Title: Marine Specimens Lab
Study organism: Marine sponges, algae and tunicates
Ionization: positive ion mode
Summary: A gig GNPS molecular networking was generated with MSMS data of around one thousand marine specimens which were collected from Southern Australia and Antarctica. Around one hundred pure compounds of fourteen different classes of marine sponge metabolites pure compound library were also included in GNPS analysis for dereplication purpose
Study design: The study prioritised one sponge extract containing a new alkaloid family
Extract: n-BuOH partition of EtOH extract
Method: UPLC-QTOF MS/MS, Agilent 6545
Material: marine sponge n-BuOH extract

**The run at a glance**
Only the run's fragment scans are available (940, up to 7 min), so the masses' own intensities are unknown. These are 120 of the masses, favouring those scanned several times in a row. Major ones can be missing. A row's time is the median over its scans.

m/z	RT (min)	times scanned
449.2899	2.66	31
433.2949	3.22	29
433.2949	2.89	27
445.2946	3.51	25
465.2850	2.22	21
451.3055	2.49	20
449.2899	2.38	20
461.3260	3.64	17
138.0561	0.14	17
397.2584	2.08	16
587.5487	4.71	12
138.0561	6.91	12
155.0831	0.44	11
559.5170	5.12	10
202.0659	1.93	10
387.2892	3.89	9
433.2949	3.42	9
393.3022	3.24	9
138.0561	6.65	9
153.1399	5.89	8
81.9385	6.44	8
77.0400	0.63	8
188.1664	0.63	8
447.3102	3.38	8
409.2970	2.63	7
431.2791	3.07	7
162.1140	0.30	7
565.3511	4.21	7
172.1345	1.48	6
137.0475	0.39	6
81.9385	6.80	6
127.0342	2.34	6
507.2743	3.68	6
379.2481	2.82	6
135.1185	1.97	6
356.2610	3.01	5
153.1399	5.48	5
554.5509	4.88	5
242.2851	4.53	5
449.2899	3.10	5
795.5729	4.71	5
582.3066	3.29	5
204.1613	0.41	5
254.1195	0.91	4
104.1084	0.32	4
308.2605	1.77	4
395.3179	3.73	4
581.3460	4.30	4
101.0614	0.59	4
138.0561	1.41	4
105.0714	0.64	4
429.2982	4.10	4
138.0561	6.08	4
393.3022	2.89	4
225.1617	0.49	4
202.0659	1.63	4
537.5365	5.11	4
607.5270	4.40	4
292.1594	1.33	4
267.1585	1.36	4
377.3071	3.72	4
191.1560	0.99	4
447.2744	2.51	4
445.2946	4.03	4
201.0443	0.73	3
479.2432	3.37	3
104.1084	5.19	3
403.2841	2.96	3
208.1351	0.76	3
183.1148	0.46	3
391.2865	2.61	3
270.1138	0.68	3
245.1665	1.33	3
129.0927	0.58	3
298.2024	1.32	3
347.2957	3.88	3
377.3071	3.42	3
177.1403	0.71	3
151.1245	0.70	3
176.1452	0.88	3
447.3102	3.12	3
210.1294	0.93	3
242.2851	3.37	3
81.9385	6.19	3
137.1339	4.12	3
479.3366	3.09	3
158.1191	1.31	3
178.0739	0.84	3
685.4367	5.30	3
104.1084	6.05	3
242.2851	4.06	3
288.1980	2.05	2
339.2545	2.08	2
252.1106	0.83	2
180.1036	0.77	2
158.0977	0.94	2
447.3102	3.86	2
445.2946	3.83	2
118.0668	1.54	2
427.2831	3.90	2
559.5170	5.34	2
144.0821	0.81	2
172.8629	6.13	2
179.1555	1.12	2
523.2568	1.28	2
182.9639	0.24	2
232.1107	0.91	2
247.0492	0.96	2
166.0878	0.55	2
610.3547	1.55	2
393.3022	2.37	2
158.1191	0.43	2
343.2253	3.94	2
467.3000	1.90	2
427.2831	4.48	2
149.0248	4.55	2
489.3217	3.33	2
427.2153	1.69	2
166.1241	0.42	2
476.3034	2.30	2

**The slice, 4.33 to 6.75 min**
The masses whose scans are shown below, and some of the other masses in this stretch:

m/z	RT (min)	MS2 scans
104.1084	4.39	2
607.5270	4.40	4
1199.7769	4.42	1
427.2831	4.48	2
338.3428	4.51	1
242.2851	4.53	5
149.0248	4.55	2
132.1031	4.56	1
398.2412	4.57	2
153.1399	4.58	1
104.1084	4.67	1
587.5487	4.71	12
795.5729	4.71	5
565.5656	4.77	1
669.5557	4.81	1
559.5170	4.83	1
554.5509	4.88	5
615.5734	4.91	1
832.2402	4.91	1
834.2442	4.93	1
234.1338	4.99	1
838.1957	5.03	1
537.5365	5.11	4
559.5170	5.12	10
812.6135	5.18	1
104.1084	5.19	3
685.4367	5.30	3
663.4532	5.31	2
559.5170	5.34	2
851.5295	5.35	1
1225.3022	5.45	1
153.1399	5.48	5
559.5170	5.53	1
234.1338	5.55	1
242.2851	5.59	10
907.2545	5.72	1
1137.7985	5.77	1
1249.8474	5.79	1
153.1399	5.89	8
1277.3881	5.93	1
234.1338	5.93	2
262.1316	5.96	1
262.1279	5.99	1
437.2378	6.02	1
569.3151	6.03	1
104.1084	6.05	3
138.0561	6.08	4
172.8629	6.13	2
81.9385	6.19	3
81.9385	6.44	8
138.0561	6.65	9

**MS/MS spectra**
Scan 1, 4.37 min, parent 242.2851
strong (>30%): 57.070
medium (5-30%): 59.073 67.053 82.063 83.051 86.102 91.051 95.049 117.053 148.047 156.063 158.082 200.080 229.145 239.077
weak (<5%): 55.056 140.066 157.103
The ion is C16H36N+. Estimated probability 0.95. Likely class: Organonitrogen compounds. A better scan would help confirm this.
Assigned peaks:
m/z 57.070 C4H9+

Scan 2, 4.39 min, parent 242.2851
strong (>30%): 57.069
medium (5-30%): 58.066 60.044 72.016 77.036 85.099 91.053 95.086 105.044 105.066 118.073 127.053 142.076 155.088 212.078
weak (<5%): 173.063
The ion is C16H36N+. A better scan would help confirm this.

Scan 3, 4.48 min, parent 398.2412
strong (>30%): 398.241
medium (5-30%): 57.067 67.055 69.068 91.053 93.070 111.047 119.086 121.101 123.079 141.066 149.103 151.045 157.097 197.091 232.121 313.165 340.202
Fragments with one fitting formula: 121.101 C9H13+, 119.086 C9H11+, 93.070 C7H9+, 67.055 C5H7+. No confident formula. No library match.

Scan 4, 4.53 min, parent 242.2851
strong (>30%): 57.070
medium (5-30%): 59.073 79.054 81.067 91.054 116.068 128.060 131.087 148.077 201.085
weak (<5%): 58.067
Tentative composition C16H36N+. Estimated probability 0.71. Likely class: Organonitrogen compounds.
Assigned peaks:
m/z 57.070 C4H9+

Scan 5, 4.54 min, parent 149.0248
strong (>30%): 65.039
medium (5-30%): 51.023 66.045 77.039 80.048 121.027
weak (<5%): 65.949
Fragments with one fitting formula: 77.039 C6H5+, 51.023 C4H3+. No confident formula. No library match.

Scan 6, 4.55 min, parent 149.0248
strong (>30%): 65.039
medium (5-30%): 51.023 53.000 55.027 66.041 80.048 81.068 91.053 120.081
Fragments with one fitting formula: 51.023 C4H3+. No confident formula. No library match.

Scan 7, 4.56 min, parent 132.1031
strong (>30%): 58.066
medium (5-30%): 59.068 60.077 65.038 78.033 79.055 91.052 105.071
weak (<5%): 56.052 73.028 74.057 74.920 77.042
Fragments with one fitting formula: 58.066 C3H8N+. No confident formula. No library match.

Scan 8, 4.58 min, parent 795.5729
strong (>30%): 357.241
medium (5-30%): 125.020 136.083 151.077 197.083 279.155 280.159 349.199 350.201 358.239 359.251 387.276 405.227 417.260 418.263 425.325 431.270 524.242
No confident formula. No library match.

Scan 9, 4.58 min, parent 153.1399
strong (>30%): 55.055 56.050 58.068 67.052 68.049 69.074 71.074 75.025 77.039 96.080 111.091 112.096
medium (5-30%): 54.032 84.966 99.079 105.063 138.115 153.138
Fragments with one fitting formula: 56.050 C3H6N+, 55.055 C4H7+. No confident formula. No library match.

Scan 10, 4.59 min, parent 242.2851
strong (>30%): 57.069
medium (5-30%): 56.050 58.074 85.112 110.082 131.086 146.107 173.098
Tentative composition C16H36N+. Estimated probability 0.71. Likely class: Organonitrogen compounds.
Assigned peaks:
m/z 57.069 C4H9+

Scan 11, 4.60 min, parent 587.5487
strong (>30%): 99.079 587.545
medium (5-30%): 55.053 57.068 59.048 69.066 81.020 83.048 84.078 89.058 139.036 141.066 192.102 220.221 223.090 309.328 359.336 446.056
Tentative composition C36H72N2NaO2+. This ion alone may not settle the call.

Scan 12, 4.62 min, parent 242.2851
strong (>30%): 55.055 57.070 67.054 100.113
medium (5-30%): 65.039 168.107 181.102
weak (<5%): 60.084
The ion is C16H36N+. Estimated probability 0.90. Likely class: Organonitrogen compounds. A better scan would help confirm this.
Assigned peaks:
m/z 55.055 C4H7+
m/z 57.070 C4H9+
m/z 100.113 C6H14N+

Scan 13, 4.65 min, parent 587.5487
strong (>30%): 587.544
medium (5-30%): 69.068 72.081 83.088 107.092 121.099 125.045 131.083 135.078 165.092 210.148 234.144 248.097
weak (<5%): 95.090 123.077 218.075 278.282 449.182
Tentatively N-[2-(hexadecanoylamino)ethyl]octadecanamide, CCCCCCCCCCCCCCCCCC(=O)NCCNC(=O)CCCCCCCCCCCCCCC or a related isomer (C36H72N2O2, [M+Na]+). This ion alone may not settle the call. Estimated probability 0.68.
Assigned peaks:
m/z 72.081 C4H10N+
m/z 123.077 C6H12NaO+
m/z 135.078 C7H12NaO+
m/z 165.092 C10H13O2+
m/z 234.144 C12H21NNaO2+
m/z 587.544 precursor

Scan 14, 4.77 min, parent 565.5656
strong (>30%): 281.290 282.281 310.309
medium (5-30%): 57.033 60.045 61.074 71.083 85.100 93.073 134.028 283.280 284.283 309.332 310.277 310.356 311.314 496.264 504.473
Elutes with scan 13, and the two masses fit one molecule, C36H72N2O2, as [M+Na]+ there and [M+H]+ here. Tentatively N-[2-(hexadecanoylamino)ethyl]octadecanamide, CCCCCCCCCCCCCCCCCC(=O)NCCNC(=O)CCCCCCCCCCCCCCC or a related isomer (C36H72N2O2, [M+H]+). A better scan would help confirm this. Estimated probability 0.69.
Assigned peaks:
m/z 57.033 C3H5O+
m/z 60.045 C2H6NO+
m/z 85.100 C6H13+
m/z 282.281 C18H36NO+
m/z 310.277 C19H36NO2+
m/z 310.309 C20H40NO+

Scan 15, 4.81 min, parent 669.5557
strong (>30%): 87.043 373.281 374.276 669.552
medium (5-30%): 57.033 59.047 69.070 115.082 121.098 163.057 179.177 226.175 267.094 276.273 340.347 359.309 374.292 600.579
Fragments with one fitting formula: 87.043 C4H7O2+, 69.070 C5H9+, 57.033 C3H5O+. No confident formula. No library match.

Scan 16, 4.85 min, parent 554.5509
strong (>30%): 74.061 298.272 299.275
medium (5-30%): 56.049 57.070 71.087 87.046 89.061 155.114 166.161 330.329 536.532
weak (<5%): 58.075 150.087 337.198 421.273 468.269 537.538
Candidate ion formulas, none certain: C35H72NO3+ 0.79. The first would be C35H71NO3 as [M+H]+. Under C35H72NO3+: assigned product ions: 298.272 C18H36NO2+, 74.061 C3H8NO+, 71.087 C5H11+, 57.070 C4H9+, 56.049 C3H6N+. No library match.

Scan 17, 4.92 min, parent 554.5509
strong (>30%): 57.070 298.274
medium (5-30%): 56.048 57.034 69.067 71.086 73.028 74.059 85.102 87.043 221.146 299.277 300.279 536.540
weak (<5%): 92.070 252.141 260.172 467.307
Level 4: C35H71NO3 | [M+H]+.
Assigned peaks:
m/z 57.034 C3H5O+
m/z 57.070 C4H9+
m/z 71.086 C5H11+
m/z 73.028 C3H5O2+
m/z 74.059 C3H8NO+
m/z 85.102 C6H13+
m/z 87.043 C4H7O2+
m/z 92.070 C3H10NO2+
m/z 298.274 C18H36NO2+
m/z 536.540 C35H70NO2+

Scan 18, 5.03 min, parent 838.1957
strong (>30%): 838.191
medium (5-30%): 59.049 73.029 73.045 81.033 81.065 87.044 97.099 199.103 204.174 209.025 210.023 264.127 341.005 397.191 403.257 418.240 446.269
Fragments with one fitting formula: 87.044 C4H7O2+, 73.029 C3H5O2+, 59.049 C3H7O+. No confident formula. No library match.

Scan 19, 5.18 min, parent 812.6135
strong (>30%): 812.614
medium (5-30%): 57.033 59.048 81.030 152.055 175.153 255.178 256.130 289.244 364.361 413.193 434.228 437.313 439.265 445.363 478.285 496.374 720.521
Fragments with one fitting formula: 59.048 C3H7O+, 57.033 C3H5O+. No confident formula. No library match.

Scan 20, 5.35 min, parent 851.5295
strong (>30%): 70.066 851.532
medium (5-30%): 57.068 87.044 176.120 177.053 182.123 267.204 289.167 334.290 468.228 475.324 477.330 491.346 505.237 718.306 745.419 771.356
Fragments with one fitting formula: 87.044 C4H7O2+, 70.066 C4H8N+. No confident formula. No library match.

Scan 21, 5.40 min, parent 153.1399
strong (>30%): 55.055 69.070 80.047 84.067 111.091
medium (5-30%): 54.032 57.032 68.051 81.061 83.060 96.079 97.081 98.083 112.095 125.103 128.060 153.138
The ion is C9H17N2+. Estimated probability 1.00. Likely class: Azepanes.
Assigned peaks:
m/z 54.032 C3H4N+
m/z 55.055 C4H7+
m/z 69.070 C5H9+
m/z 83.060 C4H7N2+
m/z 96.079 C6H10N+
m/z 111.091 C6H11N2+
m/z 153.138 precursor

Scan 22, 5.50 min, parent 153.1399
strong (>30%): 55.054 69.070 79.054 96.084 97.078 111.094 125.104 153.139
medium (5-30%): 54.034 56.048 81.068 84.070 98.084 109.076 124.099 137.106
The ion is C9H17N2+. Estimated probability 1.00. Likely class: Azepanes.
Assigned peaks:
m/z 54.034 C3H4N+
m/z 55.054 C4H7+
m/z 56.048 C3H6N+
m/z 69.070 C5H9+
m/z 79.054 C6H7+
m/z 81.068 C6H9+
m/z 109.076 C6H9N2+
m/z 137.106 C8H13N2+
m/z 153.139 precursor

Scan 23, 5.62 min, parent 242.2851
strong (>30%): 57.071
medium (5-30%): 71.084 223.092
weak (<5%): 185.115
The ion is C16H36N+. Estimated probability 1.00. Likely class: Organonitrogen compounds.
Assigned peaks:
m/z 57.071 C4H9+
m/z 71.084 C5H11+

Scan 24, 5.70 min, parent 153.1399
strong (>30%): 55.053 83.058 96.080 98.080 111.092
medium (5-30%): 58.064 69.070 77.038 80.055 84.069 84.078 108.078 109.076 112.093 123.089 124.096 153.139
The ion is C9H17N2+. Estimated probability 0.92.
Assigned peaks:
m/z 55.053 C4H7+
m/z 58.064 C3H8N+
m/z 69.070 C5H9+
m/z 77.038 C6H5+
m/z 96.080 C6H10N+
m/z 109.076 C6H9N2+
m/z 111.092 C6H11N2+
m/z 153.139 precursor

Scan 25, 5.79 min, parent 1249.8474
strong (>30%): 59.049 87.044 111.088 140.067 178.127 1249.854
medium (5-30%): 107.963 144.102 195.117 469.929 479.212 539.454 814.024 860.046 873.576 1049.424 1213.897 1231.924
Fragments with one fitting formula: 87.044 C4H7O2+, 59.049 C3H7O+. No confident formula. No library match.

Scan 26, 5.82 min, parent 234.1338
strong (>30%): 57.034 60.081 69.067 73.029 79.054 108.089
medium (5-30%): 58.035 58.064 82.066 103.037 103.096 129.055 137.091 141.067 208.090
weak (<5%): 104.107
The ion is C10H20NO5+. Estimated probability 1.00.
Candidates, with the chance of each:
C[N+](C)(C)CCOC(=O)C(O)CCC(=O)O as [M]+ (in silico) 0.09
Hydroxypropionylcarnitine, C[N+](C)(C)CC(CC(=O)[O-])OC(=O)CCO as [M+H]+ 0.06
none of these 0.85
Assigned peaks:
m/z 57.034 C3H5O+
m/z 58.064 C3H8N+
m/z 60.081 C3H10N+
m/z 73.029 C3H5O2+
m/z 79.054 C6H7+
m/z 82.066 C5H8N+
m/z 104.107 C5H14NO+
m/z 129.055 C6H9O3+

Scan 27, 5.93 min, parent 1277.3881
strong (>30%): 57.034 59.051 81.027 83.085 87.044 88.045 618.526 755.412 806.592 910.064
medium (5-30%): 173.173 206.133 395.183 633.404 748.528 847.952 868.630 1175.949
Fragments with one fitting formula: 87.044 C4H7O2+, 83.085 C6H11+, 59.051 C3H7O+, 57.034 C3H5O+. No confident formula. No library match.

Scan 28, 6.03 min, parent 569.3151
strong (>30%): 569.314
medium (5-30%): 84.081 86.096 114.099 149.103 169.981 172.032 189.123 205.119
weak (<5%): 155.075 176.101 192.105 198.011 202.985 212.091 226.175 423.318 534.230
Fragments with one fitting formula: 86.096 C5H12N+, 84.081 C5H10N+. No confident formula. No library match.

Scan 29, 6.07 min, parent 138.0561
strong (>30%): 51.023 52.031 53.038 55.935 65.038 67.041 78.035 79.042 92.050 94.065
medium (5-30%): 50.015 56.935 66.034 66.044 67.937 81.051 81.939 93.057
The ion is C7H8NO2+. Estimated probability 1.00. Likely class: Pyridines and derivatives.
Assigned peaks:
m/z 51.023 C4H3+
m/z 53.038 C4H5+
m/z 65.038 C5H5+
m/z 66.034 C4H4N+
m/z 78.035 C5H4N+
m/z 92.050 C6H6N+
m/z 94.065 C6H8N+

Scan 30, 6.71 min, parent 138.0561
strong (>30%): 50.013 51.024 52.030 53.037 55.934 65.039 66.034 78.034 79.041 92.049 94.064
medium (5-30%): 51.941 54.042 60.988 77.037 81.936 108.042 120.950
The ion is C7H8NO2+. Estimated probability 1.00. Likely class: Pyridines and derivatives.
Assigned peaks:
m/z 51.024 C4H3+
m/z 53.037 C4H5+
m/z 65.039 C5H5+
m/z 66.034 C4H4N+
m/z 78.034 C5H4N+
m/z 92.049 C6H6N+
m/z 94.064 C6H8N+

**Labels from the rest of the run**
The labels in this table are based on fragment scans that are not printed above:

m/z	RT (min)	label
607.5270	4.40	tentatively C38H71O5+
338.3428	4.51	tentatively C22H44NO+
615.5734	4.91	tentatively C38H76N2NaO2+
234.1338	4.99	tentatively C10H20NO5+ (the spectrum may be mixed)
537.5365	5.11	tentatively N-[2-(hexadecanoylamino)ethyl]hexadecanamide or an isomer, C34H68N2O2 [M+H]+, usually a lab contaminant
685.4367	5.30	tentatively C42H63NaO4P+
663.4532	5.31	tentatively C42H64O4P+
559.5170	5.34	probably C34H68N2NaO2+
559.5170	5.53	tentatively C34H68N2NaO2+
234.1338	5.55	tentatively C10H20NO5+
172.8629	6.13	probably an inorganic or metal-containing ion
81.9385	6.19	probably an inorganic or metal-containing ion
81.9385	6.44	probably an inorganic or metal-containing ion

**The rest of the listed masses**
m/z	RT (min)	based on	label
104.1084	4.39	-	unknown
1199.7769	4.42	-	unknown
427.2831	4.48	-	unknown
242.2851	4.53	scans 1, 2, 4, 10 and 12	probably C16H36N+
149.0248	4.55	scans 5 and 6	unknown
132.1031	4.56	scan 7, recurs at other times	unknown (perhaps background, or a peak's tail)
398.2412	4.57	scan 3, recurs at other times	unknown (perhaps background, or a peak's tail)
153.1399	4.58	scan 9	unknown
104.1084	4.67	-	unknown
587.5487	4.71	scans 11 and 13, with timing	probably [M+Na]+ of the molecule that gives 565.5656 (tentatively N-[2-(hexadecanoylamino)ethyl]octadecanamide or an isomer), usually a lab contaminant
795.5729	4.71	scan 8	unknown
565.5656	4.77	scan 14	tentatively N-[2-(hexadecanoylamino)ethyl]octadecanamide or an isomer, C36H72N2O2 [M+H]+, usually a lab contaminant
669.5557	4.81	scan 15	unknown
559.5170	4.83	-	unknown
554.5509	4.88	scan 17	probably C35H71NO3 [M+H]+
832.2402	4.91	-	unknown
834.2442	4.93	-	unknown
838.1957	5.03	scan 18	unknown
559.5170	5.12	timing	probably [M+Na]+ of the molecule that gives 537.5365 (tentatively N-[2-(hexadecanoylamino)ethyl]hexadecanamide or an isomer), usually a lab contaminant
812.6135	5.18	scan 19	unknown
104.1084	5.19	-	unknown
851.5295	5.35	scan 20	unknown
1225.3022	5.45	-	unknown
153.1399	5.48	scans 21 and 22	C9H17N2+
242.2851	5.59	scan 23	C16H36N+
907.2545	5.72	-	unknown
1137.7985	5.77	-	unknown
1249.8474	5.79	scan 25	unknown
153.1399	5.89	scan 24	C9H17N2+
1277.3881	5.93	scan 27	unknown
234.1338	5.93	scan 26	C10H20NO5+
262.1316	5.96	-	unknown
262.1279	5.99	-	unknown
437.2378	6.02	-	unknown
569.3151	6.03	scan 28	unknown
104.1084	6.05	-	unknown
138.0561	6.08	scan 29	C7H8NO2+
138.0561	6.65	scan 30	C7H8NO2+

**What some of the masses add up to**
- At 4.77 min, 2 masses probably come from one molecule, tentatively N-[2-(hexadecanoylamino)ethyl]octadecanamide or an isomer (C36H72N2O2), usually a lab contaminant: 565.5656 [M+H]+ and 587.5487 [M+Na]+.
- At 5.11 min, 2 masses probably come from one molecule, tentatively N-[2-(hexadecanoylamino)ethyl]hexadecanamide or an isomer (C34H68N2O2), usually a lab contaminant: 537.5365 [M+H]+ and 559.5170 [M+Na]+.